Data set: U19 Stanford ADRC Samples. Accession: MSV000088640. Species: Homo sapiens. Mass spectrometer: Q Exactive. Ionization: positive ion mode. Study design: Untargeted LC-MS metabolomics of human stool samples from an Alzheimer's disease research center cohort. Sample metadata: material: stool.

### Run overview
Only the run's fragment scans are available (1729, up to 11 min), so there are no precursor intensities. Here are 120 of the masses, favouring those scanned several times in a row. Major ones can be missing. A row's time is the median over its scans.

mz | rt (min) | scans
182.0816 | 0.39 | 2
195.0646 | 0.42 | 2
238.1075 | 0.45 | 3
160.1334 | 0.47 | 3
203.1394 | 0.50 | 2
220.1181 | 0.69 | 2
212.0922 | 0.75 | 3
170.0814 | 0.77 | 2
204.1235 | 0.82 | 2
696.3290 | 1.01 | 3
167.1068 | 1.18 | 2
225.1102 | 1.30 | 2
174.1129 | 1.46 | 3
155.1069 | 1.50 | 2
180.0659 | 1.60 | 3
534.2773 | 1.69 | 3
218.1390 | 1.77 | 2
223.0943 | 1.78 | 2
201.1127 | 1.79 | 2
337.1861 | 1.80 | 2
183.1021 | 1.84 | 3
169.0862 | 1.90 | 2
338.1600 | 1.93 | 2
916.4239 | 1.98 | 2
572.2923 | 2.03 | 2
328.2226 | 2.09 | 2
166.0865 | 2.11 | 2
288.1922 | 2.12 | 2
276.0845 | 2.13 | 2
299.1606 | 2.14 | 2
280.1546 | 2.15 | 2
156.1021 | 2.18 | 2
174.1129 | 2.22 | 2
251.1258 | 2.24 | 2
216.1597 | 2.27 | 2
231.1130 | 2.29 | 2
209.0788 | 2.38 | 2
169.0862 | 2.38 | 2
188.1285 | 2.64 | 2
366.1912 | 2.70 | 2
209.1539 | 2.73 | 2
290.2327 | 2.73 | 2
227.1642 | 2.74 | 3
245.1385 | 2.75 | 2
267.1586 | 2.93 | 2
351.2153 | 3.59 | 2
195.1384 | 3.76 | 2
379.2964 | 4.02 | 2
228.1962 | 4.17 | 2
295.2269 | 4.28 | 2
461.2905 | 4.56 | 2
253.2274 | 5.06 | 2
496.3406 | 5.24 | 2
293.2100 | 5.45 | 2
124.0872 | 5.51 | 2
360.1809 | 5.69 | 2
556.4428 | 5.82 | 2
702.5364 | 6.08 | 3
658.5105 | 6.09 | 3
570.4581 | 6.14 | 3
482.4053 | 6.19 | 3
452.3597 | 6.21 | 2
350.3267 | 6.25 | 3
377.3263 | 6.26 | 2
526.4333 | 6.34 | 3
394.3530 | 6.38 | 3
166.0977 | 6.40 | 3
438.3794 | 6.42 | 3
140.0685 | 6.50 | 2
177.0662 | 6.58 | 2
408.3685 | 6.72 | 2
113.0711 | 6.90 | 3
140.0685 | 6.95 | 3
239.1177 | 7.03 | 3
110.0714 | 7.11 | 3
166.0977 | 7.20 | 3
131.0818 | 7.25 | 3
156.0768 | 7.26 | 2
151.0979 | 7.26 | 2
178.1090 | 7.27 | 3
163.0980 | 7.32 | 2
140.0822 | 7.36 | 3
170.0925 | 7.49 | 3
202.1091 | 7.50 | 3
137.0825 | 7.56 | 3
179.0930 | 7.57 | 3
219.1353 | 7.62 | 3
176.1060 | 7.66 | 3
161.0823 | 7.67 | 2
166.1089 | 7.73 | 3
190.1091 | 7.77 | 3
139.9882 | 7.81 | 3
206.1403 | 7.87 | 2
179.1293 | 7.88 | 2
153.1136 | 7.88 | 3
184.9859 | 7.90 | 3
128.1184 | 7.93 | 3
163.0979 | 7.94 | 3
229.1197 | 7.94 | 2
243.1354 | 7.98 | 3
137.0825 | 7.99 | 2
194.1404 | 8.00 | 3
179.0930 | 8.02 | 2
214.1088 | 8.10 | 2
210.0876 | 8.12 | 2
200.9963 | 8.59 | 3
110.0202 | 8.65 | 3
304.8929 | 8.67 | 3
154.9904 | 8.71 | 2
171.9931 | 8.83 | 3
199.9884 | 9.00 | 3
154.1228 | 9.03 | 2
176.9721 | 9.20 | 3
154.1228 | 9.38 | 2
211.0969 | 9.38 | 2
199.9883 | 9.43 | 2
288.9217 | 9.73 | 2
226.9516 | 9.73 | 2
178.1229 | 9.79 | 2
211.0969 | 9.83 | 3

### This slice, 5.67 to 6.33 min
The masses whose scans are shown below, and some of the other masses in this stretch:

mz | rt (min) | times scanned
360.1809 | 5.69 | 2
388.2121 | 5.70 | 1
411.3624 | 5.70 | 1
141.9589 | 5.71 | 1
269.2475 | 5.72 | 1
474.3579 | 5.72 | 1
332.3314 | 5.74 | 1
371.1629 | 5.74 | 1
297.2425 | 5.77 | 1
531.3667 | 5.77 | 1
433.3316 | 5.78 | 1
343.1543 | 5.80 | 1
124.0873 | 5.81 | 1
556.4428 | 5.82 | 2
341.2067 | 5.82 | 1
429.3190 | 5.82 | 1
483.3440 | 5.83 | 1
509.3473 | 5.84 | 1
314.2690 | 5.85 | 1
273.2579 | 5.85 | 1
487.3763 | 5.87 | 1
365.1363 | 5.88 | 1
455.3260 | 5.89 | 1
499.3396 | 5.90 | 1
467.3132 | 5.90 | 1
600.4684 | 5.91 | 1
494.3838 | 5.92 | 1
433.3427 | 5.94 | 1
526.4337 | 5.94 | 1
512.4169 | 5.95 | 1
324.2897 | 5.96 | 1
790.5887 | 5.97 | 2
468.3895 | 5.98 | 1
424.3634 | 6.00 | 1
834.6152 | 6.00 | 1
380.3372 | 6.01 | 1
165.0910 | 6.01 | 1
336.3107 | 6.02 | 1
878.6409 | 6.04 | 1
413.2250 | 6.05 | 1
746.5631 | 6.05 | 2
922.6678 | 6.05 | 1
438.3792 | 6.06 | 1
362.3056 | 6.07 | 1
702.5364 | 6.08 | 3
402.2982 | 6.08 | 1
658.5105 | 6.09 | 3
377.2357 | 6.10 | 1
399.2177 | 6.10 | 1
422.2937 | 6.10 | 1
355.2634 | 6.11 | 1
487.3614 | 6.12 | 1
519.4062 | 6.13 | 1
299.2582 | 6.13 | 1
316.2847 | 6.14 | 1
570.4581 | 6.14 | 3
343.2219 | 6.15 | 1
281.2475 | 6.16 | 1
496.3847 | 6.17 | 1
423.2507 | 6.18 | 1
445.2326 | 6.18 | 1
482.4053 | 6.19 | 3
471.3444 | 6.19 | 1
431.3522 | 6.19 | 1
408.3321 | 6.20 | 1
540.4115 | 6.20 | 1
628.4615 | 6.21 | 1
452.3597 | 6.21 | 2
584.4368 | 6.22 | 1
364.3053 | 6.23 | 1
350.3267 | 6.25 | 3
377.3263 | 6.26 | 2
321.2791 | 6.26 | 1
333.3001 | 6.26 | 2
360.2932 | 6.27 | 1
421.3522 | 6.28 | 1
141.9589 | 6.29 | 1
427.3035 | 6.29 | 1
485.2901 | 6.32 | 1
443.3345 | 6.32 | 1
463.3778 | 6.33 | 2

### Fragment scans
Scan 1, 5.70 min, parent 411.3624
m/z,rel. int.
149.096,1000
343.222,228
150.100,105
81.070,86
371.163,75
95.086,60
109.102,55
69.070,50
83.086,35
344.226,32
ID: Tentatively CC(C)=CCCC(C)CCCC(C)=CCCC1(C)CCc2cc(C)c(C)c(C)c2O1 or a related isomer (C29H46O, [M+H]+).
Ranked candidates for C29H46O [M+H]+:
  CC(C)=CCCC(C)CCCC(C)=CCCC1(C)CCc2cc(C)c(C)c(C)c2O1, p=27%
  CC(C)=CCCC(C)=CCCC(C)CCCC1(C)CCc2c(C)cc(C)c(C)c2O1 (in silico), p=13%
  other, p=60%
Annotated peaks:
  m/z 69.070 C5H9+
  m/z 81.070 C6H9+
  m/z 95.086 C7H11+
  m/z 109.102 C8H13+
  m/z 149.096 C10H13O+

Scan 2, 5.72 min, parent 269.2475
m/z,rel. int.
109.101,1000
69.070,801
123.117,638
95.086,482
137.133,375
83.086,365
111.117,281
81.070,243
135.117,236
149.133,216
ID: Ion C17H33O2+, likely [M+H]+ of C17H32O2; structure open.
Ranked candidates for C17H32O2 [M+H]+:
  CC(O)CC1C(C)(O)CCC2C(C)(C)CCCC21C, p=16%
  other, p=84%
Annotated peaks:
  m/z 69.070 C5H9+
  m/z 81.070 C6H9+ loss of C11H24O2
  m/z 83.086 C6H11+ loss of C11H22O2
  m/z 95.086 C7H11+ loss of C10H22O2
  m/z 109.101 C8H13+ loss of C9H20O2
  m/z 111.117 C8H15+ loss of C9H18O2
  m/z 123.117 C9H15+ loss of C8H18O2
  m/z 135.117 C10H15+
  m/z 137.133 C10H17+ loss of C7H16O2

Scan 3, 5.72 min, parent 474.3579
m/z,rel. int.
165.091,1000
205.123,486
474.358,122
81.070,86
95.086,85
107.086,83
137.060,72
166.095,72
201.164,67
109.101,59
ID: The ion is C29H48NO4+. Class: Prenol lipids.
Annotated peaks:
  m/z 81.070 C6H9+
  m/z 95.086 C7H11+
  m/z 107.086 C8H11+
  m/z 109.101 C8H13+
  m/z 137.060 C8H9O2+
  m/z 165.091 C10H13O2+
  m/z 201.164 C15H21+
  m/z 205.123 C13H17O2+
  m/z 474.358 C29H48NO4+ (precursor)

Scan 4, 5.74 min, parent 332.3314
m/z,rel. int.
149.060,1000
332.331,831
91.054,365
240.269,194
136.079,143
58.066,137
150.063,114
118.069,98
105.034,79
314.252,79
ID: The ion is C23H42N+.

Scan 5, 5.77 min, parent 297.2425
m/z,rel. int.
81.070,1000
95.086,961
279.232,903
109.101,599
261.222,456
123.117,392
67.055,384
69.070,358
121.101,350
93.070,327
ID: The ion is C18H33O3+.
Annotated peaks:
  m/z 67.055 C5H7+
  m/z 69.070 C5H9+
  m/z 81.070 C6H9+
  m/z 93.070 C7H9+
  m/z 95.086 C7H11+
  m/z 109.101 C8H13+ loss of C10H20O3
  m/z 121.101 C9H13+ loss of C9H20O3
  m/z 123.117 C9H15+ loss of C9H18O3
  m/z 261.222 C18H29O+ loss of 2 H2O
  m/z 279.232 C18H31O2+ loss of H2O

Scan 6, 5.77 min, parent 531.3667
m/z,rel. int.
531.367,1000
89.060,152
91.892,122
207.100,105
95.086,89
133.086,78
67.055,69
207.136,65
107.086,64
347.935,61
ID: Tentative composition C30H52NaO6+.
Annotated peaks:
  m/z 67.055 C5H7+
  m/z 95.086 C7H11+
  m/z 107.086 C8H11+
  m/z 207.100 C10H16NaO3+
  m/z 207.136 C11H20NaO2+
  m/z 531.367 C30H52NaO6+ (precursor)

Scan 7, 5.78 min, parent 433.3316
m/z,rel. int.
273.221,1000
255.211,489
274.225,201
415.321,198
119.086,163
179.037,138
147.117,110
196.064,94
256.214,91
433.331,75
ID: The ion is C27H45O4+.
Annotated peaks:
  m/z 119.086 C9H11+
  m/z 147.117 C11H15+
  m/z 255.211 C19H27+ loss of C8H18O4
  m/z 273.221 C19H29O+ loss of C8H16O3
  m/z 415.321 C27H43O3+ loss of H2O
  m/z 433.331 C27H45O4+ (precursor)

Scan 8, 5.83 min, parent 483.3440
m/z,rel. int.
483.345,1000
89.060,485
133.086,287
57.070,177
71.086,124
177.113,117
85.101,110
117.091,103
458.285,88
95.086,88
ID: Tentative composition C29H48NaO4+. This ion alone may not settle the call.
Annotated peaks:
  m/z 57.070 C4H9+
  m/z 71.086 C5H11+
  m/z 85.101 C6H13+
  m/z 95.086 C7H11+
  m/z 117.091 C6H13O2+
  m/z 483.345 C29H48NaO4+ (precursor)

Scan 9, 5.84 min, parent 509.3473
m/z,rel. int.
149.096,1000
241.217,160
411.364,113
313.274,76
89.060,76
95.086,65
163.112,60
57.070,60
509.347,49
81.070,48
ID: Tentative composition C29H49O7+.
Ranked candidates for C29H48O7 [M+H]+:
  CCC(=O)C(CC)C1OC2(C=CC(O)C3(CCC(C)(C4CCC(O)(CC)C(C)O4)O3)O2)C(C)CC1C, p=34%
  other, p=66%
Annotated peaks:
  m/z 57.070 C4H9+
  m/z 81.070 C6H9+
  m/z 95.086 C7H11+
  m/z 149.096 C10H13O+
  m/z 163.112 C11H15O+
  m/z 241.217 C15H29O2+
  m/z 313.274 C19H37O3+ loss of C10H12O4
  m/z 509.347 C29H49O7+ (precursor)

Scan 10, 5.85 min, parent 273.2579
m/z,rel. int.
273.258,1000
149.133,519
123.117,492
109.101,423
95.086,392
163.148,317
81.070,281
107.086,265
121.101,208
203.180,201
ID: The ion is C20H33+.
Annotated peaks:
  m/z 81.070 C6H9+ loss of C14H24
  m/z 95.086 C7H11+ loss of C13H22
  m/z 107.086 C8H11+ loss of C12H22
  m/z 109.101 C8H13+ loss of C12H20
  m/z 121.101 C9H13+ loss of C11H20
  m/z 123.117 C9H15+ loss of C11H18
  m/z 149.133 C11H17+ loss of C9H16
  m/z 163.148 C12H19+ loss of C8H14
  m/z 203.180 C15H23+ loss of C5H10
  m/z 273.258 C20H33+ (precursor)

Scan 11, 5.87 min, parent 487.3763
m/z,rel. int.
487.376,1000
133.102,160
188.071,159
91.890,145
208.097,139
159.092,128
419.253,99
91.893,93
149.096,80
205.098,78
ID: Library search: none. No confident formula. Small ions: 159.092 C10H11N2+, 149.096 C10H13O+, 133.102 C10H13+. Commonly read as 159.092 (tryptophan immonium), though other structures fit.

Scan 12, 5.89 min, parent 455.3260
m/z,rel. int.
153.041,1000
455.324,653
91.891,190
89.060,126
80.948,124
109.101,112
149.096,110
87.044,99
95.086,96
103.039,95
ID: Ion C26H44N2NaO3+, likely [M+Na]+ of C26H44N2O3; structure open. This ion alone may not settle the call.
Annotated peaks:
  m/z 87.044 C4H7O2+
  m/z 95.086 C7H11+
  m/z 103.039 C4H7O3+
  m/z 109.101 C8H13+
  m/z 149.096 C10H13O+
  m/z 455.324 C26H44N2NaO3+ (precursor)

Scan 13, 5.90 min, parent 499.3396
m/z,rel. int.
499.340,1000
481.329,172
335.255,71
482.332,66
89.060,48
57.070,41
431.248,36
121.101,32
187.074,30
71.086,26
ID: Ion C29H48NaO5+, likely [M+Na]+ of C29H48O5; structure open.
Ranked candidates for C29H48O5 [M+Na]+:
  CC1=C(C)C(=O)C(CCC(C)(O)CCCC(C)CCCC(C)CCCC(C)C(=O)O)=C(C)C1=O, p=21%
  Cc1c(C)c2c(c(C)c1O)CCC(C)(CCCC(C)CCCC(C)(O)CCCC(C)C(=O)O)O2 (in silico), p=9%
  other, p=70%
Annotated peaks:
  m/z 57.070 C4H9+
  m/z 71.086 C5H11+
  m/z 121.101 C9H13+
  m/z 187.074 C10H12NaO2+
  m/z 335.255 C19H36NaO3+ loss of C10H12O2
  m/z 481.329 C29H46NaO4+ loss of H2O
  m/z 499.340 C29H48NaO5+ (precursor)

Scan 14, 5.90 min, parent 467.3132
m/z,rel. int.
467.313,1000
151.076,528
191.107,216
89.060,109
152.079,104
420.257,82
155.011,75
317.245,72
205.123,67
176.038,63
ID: Ion C28H44NaO4+, likely [M+Na]+ of C28H44O4; structure open.
Annotated peaks:
  m/z 151.076 C9H11O2+
  m/z 191.107 C12H15O2+
  m/z 205.123 C13H17O2+
  m/z 317.245 C19H34NaO2+ loss of C9H10O2
  m/z 467.313 C28H44NaO4+ (precursor)

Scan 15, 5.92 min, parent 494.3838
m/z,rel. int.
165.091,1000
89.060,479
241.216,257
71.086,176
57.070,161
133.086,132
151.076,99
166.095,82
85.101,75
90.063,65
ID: Elutes with scan 13, and the two masses fit one molecule, C29H48O5, as [M+Na]+ there and [M+NH4]+ here. That would make the ion C29H52NO5+.
Annotated peaks:
  m/z 57.070 C4H9+
  m/z 71.086 C5H11+
  m/z 85.101 C6H13+
  m/z 151.076 C9H11O2+
  m/z 165.091 C10H13O2+
  m/z 241.216 C15H29O2+

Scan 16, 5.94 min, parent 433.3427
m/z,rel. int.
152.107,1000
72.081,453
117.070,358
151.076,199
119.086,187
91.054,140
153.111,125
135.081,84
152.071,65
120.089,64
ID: Appears at about the same time as scan 12, and the two masses fit one molecule, C26H44N2O3, as [M+Na]+ there and [M+H]+ here. That would make the ion C26H45N2O3+.
Ranked candidates for C26H44N2O3 [M+H]+:
  CCCCCCCCCCCC(=O)NC(C(=O)NC(CO)Cc1ccccc1)C(C)C (in silico), p=22%
  other, p=78%
Annotated peaks:
  m/z 72.081 C4H10N+
  m/z 91.054 C7H7+
  m/z 117.070 C9H9+
  m/z 119.086 C9H11+
  m/z 135.081 C9H11O+
  m/z 151.076 C9H11O2+
  m/z 152.071 C8H10NO2+
  m/z 152.107 C9H14NO+

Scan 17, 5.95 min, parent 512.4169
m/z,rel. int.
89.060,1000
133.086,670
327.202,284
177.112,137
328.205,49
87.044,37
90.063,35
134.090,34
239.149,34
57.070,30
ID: Ion C26H58NO8+, likely [M+NH4]+ of C26H54O8; structure open.
Annotated peaks:
  m/z 89.060 C4H9O2+
  m/z 133.086 C6H13O3+
  m/z 177.112 C8H17O4+
  m/z 327.202 C14H31O8+ loss of C12H27N

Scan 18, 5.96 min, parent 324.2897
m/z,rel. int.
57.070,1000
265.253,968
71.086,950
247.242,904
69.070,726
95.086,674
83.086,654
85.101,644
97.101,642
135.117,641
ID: [M+H]+ of NAE 18:2, C20H37NO2 (rule-based lipid annotation).
Annotated peaks:
  m/z 57.070 C4H9+
  m/z 69.070 C5H9+
  m/z 71.086 C5H11+
  m/z 83.086 C6H11+
  m/z 85.101 C6H13+
  m/z 95.086 C7H11+
  m/z 97.101 C7H13+
  m/z 135.117 C10H15+ loss of C10H23NO2
  m/z 247.242 C18H31+ loss of C2H7NO2
  m/z 265.253 C18H33O+ loss of C2H5NO

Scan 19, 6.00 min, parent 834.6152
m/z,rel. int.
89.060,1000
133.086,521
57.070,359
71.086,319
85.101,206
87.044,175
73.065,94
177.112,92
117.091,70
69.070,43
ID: Ion C41H88NO15+, likely [M+NH4]+ of C41H84O15; structure open.
Ranked candidates for C41H84O15 [M+NH4]+:
  CCCCCCCCCCCCCOCCOCCOCCOCCOCCOCCOCCOCCOCCOCCOCCOCCOCCOCCO, p=28%
  CC(C)CCCCCCCCCCOCCOCCOCCOCCOCCOCCOCCOCCOCCOCCOCCOCCOCCOCCO, p=6%
  other, p=66%
Annotated peaks:
  m/z 57.070 C4H9+
  m/z 69.070 C5H9+
  m/z 71.086 C5H11+
  m/z 73.065 C4H9O+
  m/z 85.101 C6H13+
  m/z 87.044 C4H7O2+
  m/z 89.060 C4H9O2+
  m/z 117.091 C6H13O2+
  m/z 133.086 C6H13O3+
  m/z 177.112 C8H17O4+

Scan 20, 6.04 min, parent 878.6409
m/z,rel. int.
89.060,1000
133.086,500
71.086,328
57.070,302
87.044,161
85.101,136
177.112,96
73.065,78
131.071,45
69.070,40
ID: Tentatively CCCCCCCCCCCCCOCCOCCOCCOCCOCCOCCOCCOCCOCCOCCOCCOCCOCCOCCOCCO or a related isomer (C43H88O16, [M+NH4]+).
Ranked candidates for C43H88O16 [M+NH4]+:
  CCCCCCCCCCCCCOCCOCCOCCOCCOCCOCCOCCOCCOCCOCCOCCOCCOCCOCCOCCO, p=28%
  CC(C)CCCCCCCCCCOCCOCCOCCOCCOCCOCCOCCOCCOCCOCCOCCOCCOCCOCCOCCO, p=7%
  other, p=65%
Annotated peaks:
  m/z 57.070 C4H9+
  m/z 69.070 C5H9+
  m/z 71.086 C5H11+
  m/z 73.065 C4H9O+
  m/z 85.101 C6H13+
  m/z 87.044 C4H7O2+
  m/z 89.060 C4H9O2+
  m/z 131.071 C6H11O3+
  m/z 133.086 C6H13O3+
  m/z 177.112 C8H17O4+

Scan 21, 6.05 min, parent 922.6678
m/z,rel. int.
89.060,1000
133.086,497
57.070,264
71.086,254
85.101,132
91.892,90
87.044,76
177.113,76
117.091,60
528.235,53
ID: Tentatively CCCCCCCCCCCCCOCCOCCOCCOCCOCCOCCOCCOCCOCCOCCOCCOCCOCCOCCOCCOCCO or a related isomer (C45H92O17, [M+NH4]+).
Ranked candidates for C45H92O17 [M+NH4]+:
  CCCCCCCCCCCCCOCCOCCOCCOCCOCCOCCOCCOCCOCCOCCOCCOCCOCCOCCOCCOCCO, p=33%
  CC(C)CCCCCCCCCCOCCOCCOCCOCCOCCOCCOCCOCCOCCOCCOCCOCCOCCOCCOCCOCCO, p=9%
  other, p=58%
Annotated peaks:
  m/z 57.070 C4H9+
  m/z 71.086 C5H11+
  m/z 85.101 C6H13+
  m/z 87.044 C4H7O2+
  m/z 89.060 C4H9O2+
  m/z 117.091 C6H13O2+
  m/z 133.086 C6H13O3+
  m/z 177.113 C8H17O4+

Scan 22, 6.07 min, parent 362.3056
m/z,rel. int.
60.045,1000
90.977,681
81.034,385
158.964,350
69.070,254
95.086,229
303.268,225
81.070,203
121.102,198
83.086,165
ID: The ion is C23H40NO2+.
Annotated peaks:
  m/z 60.045 C2H6NO+
  m/z 69.070 C5H9+
  m/z 81.034 C5H5O+
  m/z 81.070 C6H9+
  m/z 83.086 C6H11+
  m/z 95.086 C7H11+
  m/z 121.102 C9H13+
  m/z 303.268 C21H35O+ loss of C2H5NO

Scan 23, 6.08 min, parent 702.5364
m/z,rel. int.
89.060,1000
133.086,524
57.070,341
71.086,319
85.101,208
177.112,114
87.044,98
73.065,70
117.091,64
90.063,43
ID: Ion C35H76NO12+, likely [M+NH4]+ of C35H72O12; structure open.
Annotated peaks:
  m/z 57.070 C4H9+
  m/z 71.086 C5H11+
  m/z 73.065 C4H9O+
  m/z 85.101 C6H13+
  m/z 87.044 C4H7O2+
  m/z 89.060 C4H9O2+
  m/z 117.091 C6H13O2+
  m/z 133.086 C6H13O3+
  m/z 177.112 C8H17O4+

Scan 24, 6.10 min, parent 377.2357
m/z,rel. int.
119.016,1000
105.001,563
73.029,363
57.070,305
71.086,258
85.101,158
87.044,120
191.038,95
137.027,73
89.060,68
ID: Ion C19H37O5S+, likely [M+H]+ of C19H36O5S; structure open.
Annotated peaks:
  m/z 57.070 C4H9+
  m/z 71.086 C5H11+
  m/z 73.029 C3H5O2+
  m/z 85.101 C6H13+
  m/z 87.044 C4H7O2+
  m/z 105.001 C3H5O2S+
  m/z 119.016 C4H7O2S+
  m/z 137.027 C4H9O3S+
  m/z 191.038 C7H11O4S+ loss of C12H26O

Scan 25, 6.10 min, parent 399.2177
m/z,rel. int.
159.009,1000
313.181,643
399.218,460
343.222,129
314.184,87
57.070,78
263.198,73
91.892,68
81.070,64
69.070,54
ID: Elutes with scan 24, and the two masses fit one molecule, C19H36O5S, as [M+H]+ there and [M+Na]+ here. So this ion is probably C19H36NaO5S+.
Annotated peaks:
  m/z 57.070 C4H9+
  m/z 69.070 C5H9+
  m/z 81.070 C6H9+
  m/z 263.198 C15H28NaO2+ loss of C4H8O3S
  m/z 313.181 C15H30NaO3S+ loss of C4H6O2
  m/z 399.218 C19H36NaO5S+ (precursor)

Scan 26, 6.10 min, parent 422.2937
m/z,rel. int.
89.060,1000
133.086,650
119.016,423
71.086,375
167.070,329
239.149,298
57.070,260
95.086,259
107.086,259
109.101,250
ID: Ion C21H44NO5S+, likely [M+NH4]+ of C21H40O5S; structure open. This scan alone may not settle the call.
Annotated peaks:
  m/z 57.070 C4H9+
  m/z 71.086 C5H11+
  m/z 95.086 C7H11+
  m/z 107.086 C8H11+
  m/z 109.101 C8H13+
  m/z 119.016 C4H7O2S+
  m/z 167.070 C9H11O3+

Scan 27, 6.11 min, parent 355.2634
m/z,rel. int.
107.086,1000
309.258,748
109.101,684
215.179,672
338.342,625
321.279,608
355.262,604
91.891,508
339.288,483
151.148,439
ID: The ion is C24H35O2+.
Ranked candidates for C24H34O2 [M+H]+:
  CC1CCC2(C)C(=CCC3C2CCC2(C)C(C4=CC(=O)OC4)CCC32)C1, p=9%
  CC1(C)CCCC2(C)C3CCC4(C)C5=C(CCC4C3=CCC12)COC5=O, p=8%
  CC1(OC(=O)C2CC3CC2C2C4C=CC(C4)C32)CCCC2CCCCC21, p=3%
  other, p=80%
Annotated peaks:
  m/z 107.086 C8H11+
  m/z 109.101 C8H13+
  m/z 151.148 C11H19+
  m/z 215.179 C16H23+ loss of C8H12O2
  m/z 309.258 C23H33+ loss of CH2O2
  m/z 355.262 C24H35O2+ (precursor)

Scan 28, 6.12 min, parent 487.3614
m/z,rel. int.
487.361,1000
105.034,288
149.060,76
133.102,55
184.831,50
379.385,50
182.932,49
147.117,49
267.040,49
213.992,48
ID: The ion is C25H52NaO7+. This ion alone may not settle the call.

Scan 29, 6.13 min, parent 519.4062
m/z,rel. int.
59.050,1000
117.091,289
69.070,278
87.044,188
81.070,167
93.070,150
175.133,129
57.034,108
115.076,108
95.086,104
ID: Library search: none. Tentative formulas, best first: C32H55O5+, score 0.54. Assuming C32H55O5+: assigned ions: 175.133 C9H19O3+, 117.091 C6H13O2+, 115.076 C6H11O2+, 95.086 C7H11+, 93.070 C7H9+, 87.044 C4H7O2+, 81.070 C6H9+, 69.070 C5H9+, 59.050 C3H7O+, 57.034 C3H5O+.

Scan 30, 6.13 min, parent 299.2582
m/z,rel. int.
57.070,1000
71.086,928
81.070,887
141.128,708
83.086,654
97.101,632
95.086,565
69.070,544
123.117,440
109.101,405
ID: The ion is C18H35O3+. Class: Fatty Acyls.
Annotated peaks:
  m/z 57.070 C4H9+
  m/z 69.070 C5H9+
  m/z 71.086 C5H11+
  m/z 81.070 C6H9+
  m/z 83.086 C6H11+
  m/z 95.086 C7H11+
  m/z 97.101 C7H13+
  m/z 109.101 C8H13+ loss of C10H22O3
  m/z 123.117 C9H15+ loss of C9H20O3
  m/z 141.128 C9H17O+ loss of C9H18O2

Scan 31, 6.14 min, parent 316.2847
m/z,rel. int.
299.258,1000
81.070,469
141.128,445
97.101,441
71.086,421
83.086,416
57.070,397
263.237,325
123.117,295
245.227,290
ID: The ion is C18H38NO3+.
Annotated peaks:
  m/z 57.070 C4H9+
  m/z 71.086 C5H11+
  m/z 81.070 C6H9+
  m/z 83.086 C6H11+
  m/z 97.101 C7H13+
  m/z 123.117 C9H15+
  m/z 141.128 C9H17O+ loss of C9H21NO2
  m/z 245.227 C18H29+
  m/z 263.237 C18H31O+ loss of 2 H2O + NH3
  m/z 299.258 C18H35O3+ loss of NH3

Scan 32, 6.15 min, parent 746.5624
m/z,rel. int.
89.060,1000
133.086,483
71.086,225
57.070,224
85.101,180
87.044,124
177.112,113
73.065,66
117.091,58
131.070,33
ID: Ion C37H80NO13+, likely [M+NH4]+ of C37H76O13; structure open.
Annotated peaks:
  m/z 57.070 C4H9+
  m/z 71.086 C5H11+
  m/z 73.065 C4H9O+
  m/z 85.101 C6H13+
  m/z 87.044 C4H7O2+
  m/z 89.060 C4H9O2+
  m/z 117.091 C6H13O2+
  m/z 133.086 C6H13O3+
  m/z 177.112 C8H17O4+

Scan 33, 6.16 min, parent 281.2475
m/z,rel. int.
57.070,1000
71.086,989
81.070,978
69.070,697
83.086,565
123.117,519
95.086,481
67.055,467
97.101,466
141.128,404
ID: The ion is C18H33O2+.
Annotated peaks:
  m/z 57.070 C4H9+
  m/z 67.055 C5H7+
  m/z 69.070 C5H9+
  m/z 71.086 C5H11+
  m/z 81.070 C6H9+
  m/z 83.086 C6H11+ loss of C12H22O2
  m/z 95.086 C7H11+ loss of C11H22O2
  m/z 97.101 C7H13+ loss of C11H20O2
  m/z 123.117 C9H15+ loss of C9H18O2
  m/z 141.128 C9H17O+ loss of C9H16O

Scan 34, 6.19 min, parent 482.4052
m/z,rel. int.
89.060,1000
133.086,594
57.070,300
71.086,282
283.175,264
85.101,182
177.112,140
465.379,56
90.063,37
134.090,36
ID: Ion C25H56NO7+, likely [M+NH4]+ of C25H52O7; structure open. Class: Organooxygen compounds.
Annotated peaks:
  m/z 57.070 C4H9+
  m/z 71.086 C5H11+
  m/z 85.101 C6H13+
  m/z 283.175 C12H27O7+ loss of C13H29N
  m/z 465.379 C25H53O7+ loss of NH3

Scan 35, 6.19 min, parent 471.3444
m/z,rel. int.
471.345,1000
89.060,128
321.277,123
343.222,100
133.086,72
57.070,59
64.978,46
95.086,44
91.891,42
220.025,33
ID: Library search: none. No confident formula. Small ions: 133.086 C6H13O3+, 95.086 C7H11+, 89.060 C4H9O2+, 57.070 C4H9+. Commonly read as 133.086 (polyethylene glycol unit), 89.060 (polyethylene glycol unit), though other structures fit.

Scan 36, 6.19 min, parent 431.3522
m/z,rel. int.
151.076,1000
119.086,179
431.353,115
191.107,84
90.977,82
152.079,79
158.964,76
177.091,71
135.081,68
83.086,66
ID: The ion is C28H47O3+.
Annotated peaks:
  m/z 83.086 C6H11+
  m/z 119.086 C9H11+
  m/z 135.081 C9H11O+
  m/z 151.076 C9H11O2+
  m/z 177.091 C11H13O2+
  m/z 191.107 C12H15O2+
  m/z 431.353 C28H47O3+ (precursor)

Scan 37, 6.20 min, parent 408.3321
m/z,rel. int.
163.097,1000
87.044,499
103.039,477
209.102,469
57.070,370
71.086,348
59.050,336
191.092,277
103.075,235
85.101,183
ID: Ion C21H46NO6+, likely [M+NH4]+ of C21H42O6; structure open.
Annotated peaks:
  m/z 57.070 C4H9+
  m/z 59.050 C3H7O+
  m/z 71.086 C5H11+
  m/z 85.101 C6H13+
  m/z 87.044 C4H7O2+
  m/z 103.039 C4H7O3+
  m/z 103.075 C5H11O2+
  m/z 163.097 C7H15O4+
  m/z 191.092 C8H15O5+
  m/z 209.102 C8H17O6+ loss of C13H29N

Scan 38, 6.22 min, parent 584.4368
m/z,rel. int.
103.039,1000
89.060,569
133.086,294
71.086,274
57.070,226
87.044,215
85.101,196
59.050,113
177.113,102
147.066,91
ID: Ion C29H62NO10+, likely [M+NH4]+ of C29H58O10; structure open.
Ranked candidates for C29H58O10 [M+NH4]+:
  CCCCCCCCCCCCCOCCOCCOCCOCCOCCOCCOCCOCC(=O)O, p=50%
  other, p=50%
Annotated peaks:
  m/z 57.070 C4H9+
  m/z 59.050 C3H7O+
  m/z 71.086 C5H11+
  m/z 85.101 C6H13+
  m/z 87.044 C4H7O2+
  m/z 89.060 C4H9O2+
  m/z 103.039 C4H7O3+
  m/z 133.086 C6H13O3+
  m/z 147.066 C6H11O4+
  m/z 177.113 C8H17O4+

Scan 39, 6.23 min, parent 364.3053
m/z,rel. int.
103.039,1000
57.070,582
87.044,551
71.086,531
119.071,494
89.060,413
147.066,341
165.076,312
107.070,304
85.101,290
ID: Ion C19H42NO5+, likely [M+NH4]+ of C19H38O5; structure open.
Ranked candidates for C19H38O5 [M+NH4]+:
  2-[2-(2-tridecoxyethoxy)ethoxy]acetic acid, CCCCCCCCCCCCCOCCOCCOCC(=O)O, p=36%
  other, p=64%
Annotated peaks:
  m/z 57.070 C4H9+
  m/z 71.086 C5H11+
  m/z 85.101 C6H13+
  m/z 87.044 C4H7O2+
  m/z 103.039 C4H7O3+
  m/z 107.070 C4H11O3+
  m/z 119.071 C5H11O3+
  m/z 147.066 C6H11O4+
  m/z 165.076 C6H13O5+ loss of C13H29N

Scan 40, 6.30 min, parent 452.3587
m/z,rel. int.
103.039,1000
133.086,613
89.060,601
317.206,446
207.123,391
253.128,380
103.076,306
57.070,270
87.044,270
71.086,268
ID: Ion C23H50NO7+, likely [M+NH4]+ of C23H46O7; structure open. Class: Carboxylic acids and derivatives.
Annotated peaks:
  m/z 57.070 C4H9+
  m/z 71.086 C5H11+
  m/z 87.044 C4H7O2+
  m/z 89.060 C4H9O2+
  m/z 103.039 C4H7O3+
  m/z 103.076 C5H11O2+
  m/z 133.086 C6H13O3+
  m/z 207.123 C9H19O5+
  m/z 253.128 C10H21O7+ loss of C13H29N

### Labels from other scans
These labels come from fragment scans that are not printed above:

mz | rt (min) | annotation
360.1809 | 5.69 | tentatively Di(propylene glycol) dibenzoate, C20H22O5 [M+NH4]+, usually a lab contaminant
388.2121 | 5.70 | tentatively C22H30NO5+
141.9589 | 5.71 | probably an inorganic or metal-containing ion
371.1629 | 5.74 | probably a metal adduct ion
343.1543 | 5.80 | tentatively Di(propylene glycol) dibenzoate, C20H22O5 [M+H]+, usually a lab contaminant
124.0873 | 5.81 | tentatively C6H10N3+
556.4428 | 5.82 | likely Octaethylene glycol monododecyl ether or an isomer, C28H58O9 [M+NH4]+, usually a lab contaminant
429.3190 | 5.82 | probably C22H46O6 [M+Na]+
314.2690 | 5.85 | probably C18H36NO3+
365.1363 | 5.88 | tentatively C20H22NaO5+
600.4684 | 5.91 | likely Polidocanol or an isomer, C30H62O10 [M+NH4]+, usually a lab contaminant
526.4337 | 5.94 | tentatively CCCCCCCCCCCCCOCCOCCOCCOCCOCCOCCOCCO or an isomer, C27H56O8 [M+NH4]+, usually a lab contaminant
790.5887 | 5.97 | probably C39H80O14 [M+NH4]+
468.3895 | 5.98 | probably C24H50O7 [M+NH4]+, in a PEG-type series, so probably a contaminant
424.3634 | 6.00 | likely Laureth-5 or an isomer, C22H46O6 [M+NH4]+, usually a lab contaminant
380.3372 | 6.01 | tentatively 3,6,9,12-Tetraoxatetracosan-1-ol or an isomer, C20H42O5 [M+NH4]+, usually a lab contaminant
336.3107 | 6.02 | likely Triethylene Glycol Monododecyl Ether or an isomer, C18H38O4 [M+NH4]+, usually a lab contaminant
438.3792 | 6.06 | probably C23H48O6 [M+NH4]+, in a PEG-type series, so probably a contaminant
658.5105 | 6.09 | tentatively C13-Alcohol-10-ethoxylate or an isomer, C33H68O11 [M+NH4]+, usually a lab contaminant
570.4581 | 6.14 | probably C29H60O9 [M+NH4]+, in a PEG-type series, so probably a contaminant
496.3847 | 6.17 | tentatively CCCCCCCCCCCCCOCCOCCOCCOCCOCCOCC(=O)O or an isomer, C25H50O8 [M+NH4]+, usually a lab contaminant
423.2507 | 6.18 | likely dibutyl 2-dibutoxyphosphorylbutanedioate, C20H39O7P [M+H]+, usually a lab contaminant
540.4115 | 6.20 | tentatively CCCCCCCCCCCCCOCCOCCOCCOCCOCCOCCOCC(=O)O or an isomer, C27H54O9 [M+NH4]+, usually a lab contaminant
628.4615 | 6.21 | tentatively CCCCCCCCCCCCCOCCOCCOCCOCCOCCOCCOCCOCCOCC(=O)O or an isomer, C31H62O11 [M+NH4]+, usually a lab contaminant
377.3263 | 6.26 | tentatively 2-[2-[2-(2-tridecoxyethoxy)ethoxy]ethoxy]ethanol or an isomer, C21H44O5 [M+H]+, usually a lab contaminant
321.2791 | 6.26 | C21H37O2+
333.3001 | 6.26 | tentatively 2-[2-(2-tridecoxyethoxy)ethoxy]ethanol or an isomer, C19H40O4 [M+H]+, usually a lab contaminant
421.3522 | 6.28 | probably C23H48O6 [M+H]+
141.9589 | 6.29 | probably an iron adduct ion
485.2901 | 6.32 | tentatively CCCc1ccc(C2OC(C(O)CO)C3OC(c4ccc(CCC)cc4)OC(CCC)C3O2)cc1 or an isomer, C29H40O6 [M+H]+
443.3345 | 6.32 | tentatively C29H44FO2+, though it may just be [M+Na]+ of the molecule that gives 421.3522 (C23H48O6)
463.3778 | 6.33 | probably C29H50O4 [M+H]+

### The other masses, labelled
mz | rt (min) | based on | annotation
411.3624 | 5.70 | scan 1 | tentatively CC(C)=CCCC(C)CCCC(C)=CCCC1(C)CCc2cc(C)c(C)c(C)c2O1 or an isomer, C29H46O [M+H]+
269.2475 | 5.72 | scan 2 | probably C17H32O2 [M+H]+
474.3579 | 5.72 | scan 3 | C29H48NO4+
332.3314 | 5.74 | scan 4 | probably C23H42N+
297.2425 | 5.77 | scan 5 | C18H33O3+
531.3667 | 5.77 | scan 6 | tentatively C30H52NaO6+
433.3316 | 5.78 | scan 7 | C27H45O4+
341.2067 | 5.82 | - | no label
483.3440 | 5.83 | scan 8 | tentatively C29H48NaO4+
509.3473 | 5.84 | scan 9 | tentatively C29H49O7+
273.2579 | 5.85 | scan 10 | C20H33+
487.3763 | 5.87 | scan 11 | no label
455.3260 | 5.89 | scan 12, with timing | probably [M+Na]+ of the molecule that gives 433.3427 (C26H44N2O3)
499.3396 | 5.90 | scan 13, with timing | probably [M+Na]+ of the molecule that gives 494.3838 (C29H48O5)
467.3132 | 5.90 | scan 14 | probably C28H44O4 [M+Na]+
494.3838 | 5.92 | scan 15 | probably C29H48O5 [M+NH4]+
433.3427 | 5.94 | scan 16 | probably C26H44N2O3 [M+H]+
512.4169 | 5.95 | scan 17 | probably C26H54O8 [M+NH4]+, in a PEG-type series, so probably a contaminant
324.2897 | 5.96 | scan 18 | NAE 18:2, C20H37NO2 [M+H]+
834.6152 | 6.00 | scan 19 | probably C41H84O15 [M+NH4]+
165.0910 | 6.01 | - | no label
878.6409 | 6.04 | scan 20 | tentatively CCCCCCCCCCCCCOCCOCCOCCOCCOCCOCCOCCOCCOCCOCCOCCOCCOCCOCCOCCO or an isomer, C43H88O16 [M+NH4]+, usually a lab contaminant
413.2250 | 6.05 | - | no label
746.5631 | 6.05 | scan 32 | probably C37H76O13 [M+NH4]+
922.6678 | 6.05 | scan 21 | tentatively CCCCCCCCCCCCCOCCOCCOCCOCCOCCOCCOCCOCCOCCOCCOCCOCCOCCOCCOCCOCCO or an isomer, C45H92O17 [M+NH4]+, usually a lab contaminant
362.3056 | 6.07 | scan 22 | C23H40NO2+
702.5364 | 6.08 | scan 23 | probably C35H72O12 [M+NH4]+
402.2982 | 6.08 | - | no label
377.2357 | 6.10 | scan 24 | probably C19H36O5S [M+H]+
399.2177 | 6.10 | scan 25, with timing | probably [M+Na]+ of the molecule that gives 377.2357 (C19H36O5S)
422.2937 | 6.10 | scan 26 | probably C21H40O5S [M+NH4]+
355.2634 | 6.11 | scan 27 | C24H35O2+
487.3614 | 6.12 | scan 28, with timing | probably [M+Na]+ of the molecule that gives 482.4053 (C25H52O7), in a PEG-type series, so probably a contaminant
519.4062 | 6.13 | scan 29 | no label
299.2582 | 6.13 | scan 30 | C18H35O3+
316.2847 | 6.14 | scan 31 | C18H38NO3+
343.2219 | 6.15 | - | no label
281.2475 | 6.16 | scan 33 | C18H33O2+
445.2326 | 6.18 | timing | probably [M+Na]+ of the molecule that gives 423.2507 (likely dibutyl 2-dibutoxyphosphorylbutanedioate), usually a lab contaminant
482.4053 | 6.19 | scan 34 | probably C25H52O7 [M+NH4]+, in a PEG-type series, so probably a contaminant
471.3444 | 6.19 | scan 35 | no label
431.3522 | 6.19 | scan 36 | C28H47O3+
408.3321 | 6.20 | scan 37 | probably C21H42O6 [M+NH4]+, in a PEG-type series, so probably a contaminant
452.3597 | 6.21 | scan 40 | probably C23H46O7 [M+NH4]+, in a PEG-type series, so probably a contaminant
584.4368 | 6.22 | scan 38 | probably C29H58O10 [M+NH4]+, in a PEG-type series, so probably a contaminant
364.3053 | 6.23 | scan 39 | probably C19H38O5 [M+NH4]+, in a PEG-type series, so probably a contaminant
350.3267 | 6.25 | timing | probably [M+NH4]+ of the molecule that gives 333.3001 (tentatively 2-[2-(2-tridecoxyethoxy)ethoxy]ethanol or an isomer), usually a lab contaminant
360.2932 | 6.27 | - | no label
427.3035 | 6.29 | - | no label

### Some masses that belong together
- At 5.92 min, 2 masses probably come from one molecule, C29H48O5: 494.3838 [M+NH4]+ and 499.3396 [M+Na]+.
- At 5.94 min, 2 masses probably come from one molecule, C26H44N2O3: 433.3427 [M+H]+ and 455.3260 [M+Na]+.
- At 6.10 min, 2 masses probably come from one molecule, C19H36O5S: 377.2357 [M+H]+ and 399.2177 [M+Na]+.
- At 6.18 min, 2 masses probably come from one molecule, likely dibutyl 2-dibutoxyphosphorylbutanedioate (C20H39O7P), usually a lab contaminant: 423.2507 [M+H]+ and 445.2326 [M+Na]+.
- At 6.19 min, 2 masses probably come from one molecule, C25H52O7, in a PEG-type series, so probably a contaminant: 482.4053 [M+NH4]+ and 487.3614 [M+Na]+.
- At 6.26 min, 2 masses probably come from one molecule, tentatively 2-[2-(2-tridecoxyethoxy)ethoxy]ethanol or an isomer (C19H40O4), usually a lab contaminant: 333.3001 [M+H]+ and 350.3267 [M+NH4]+.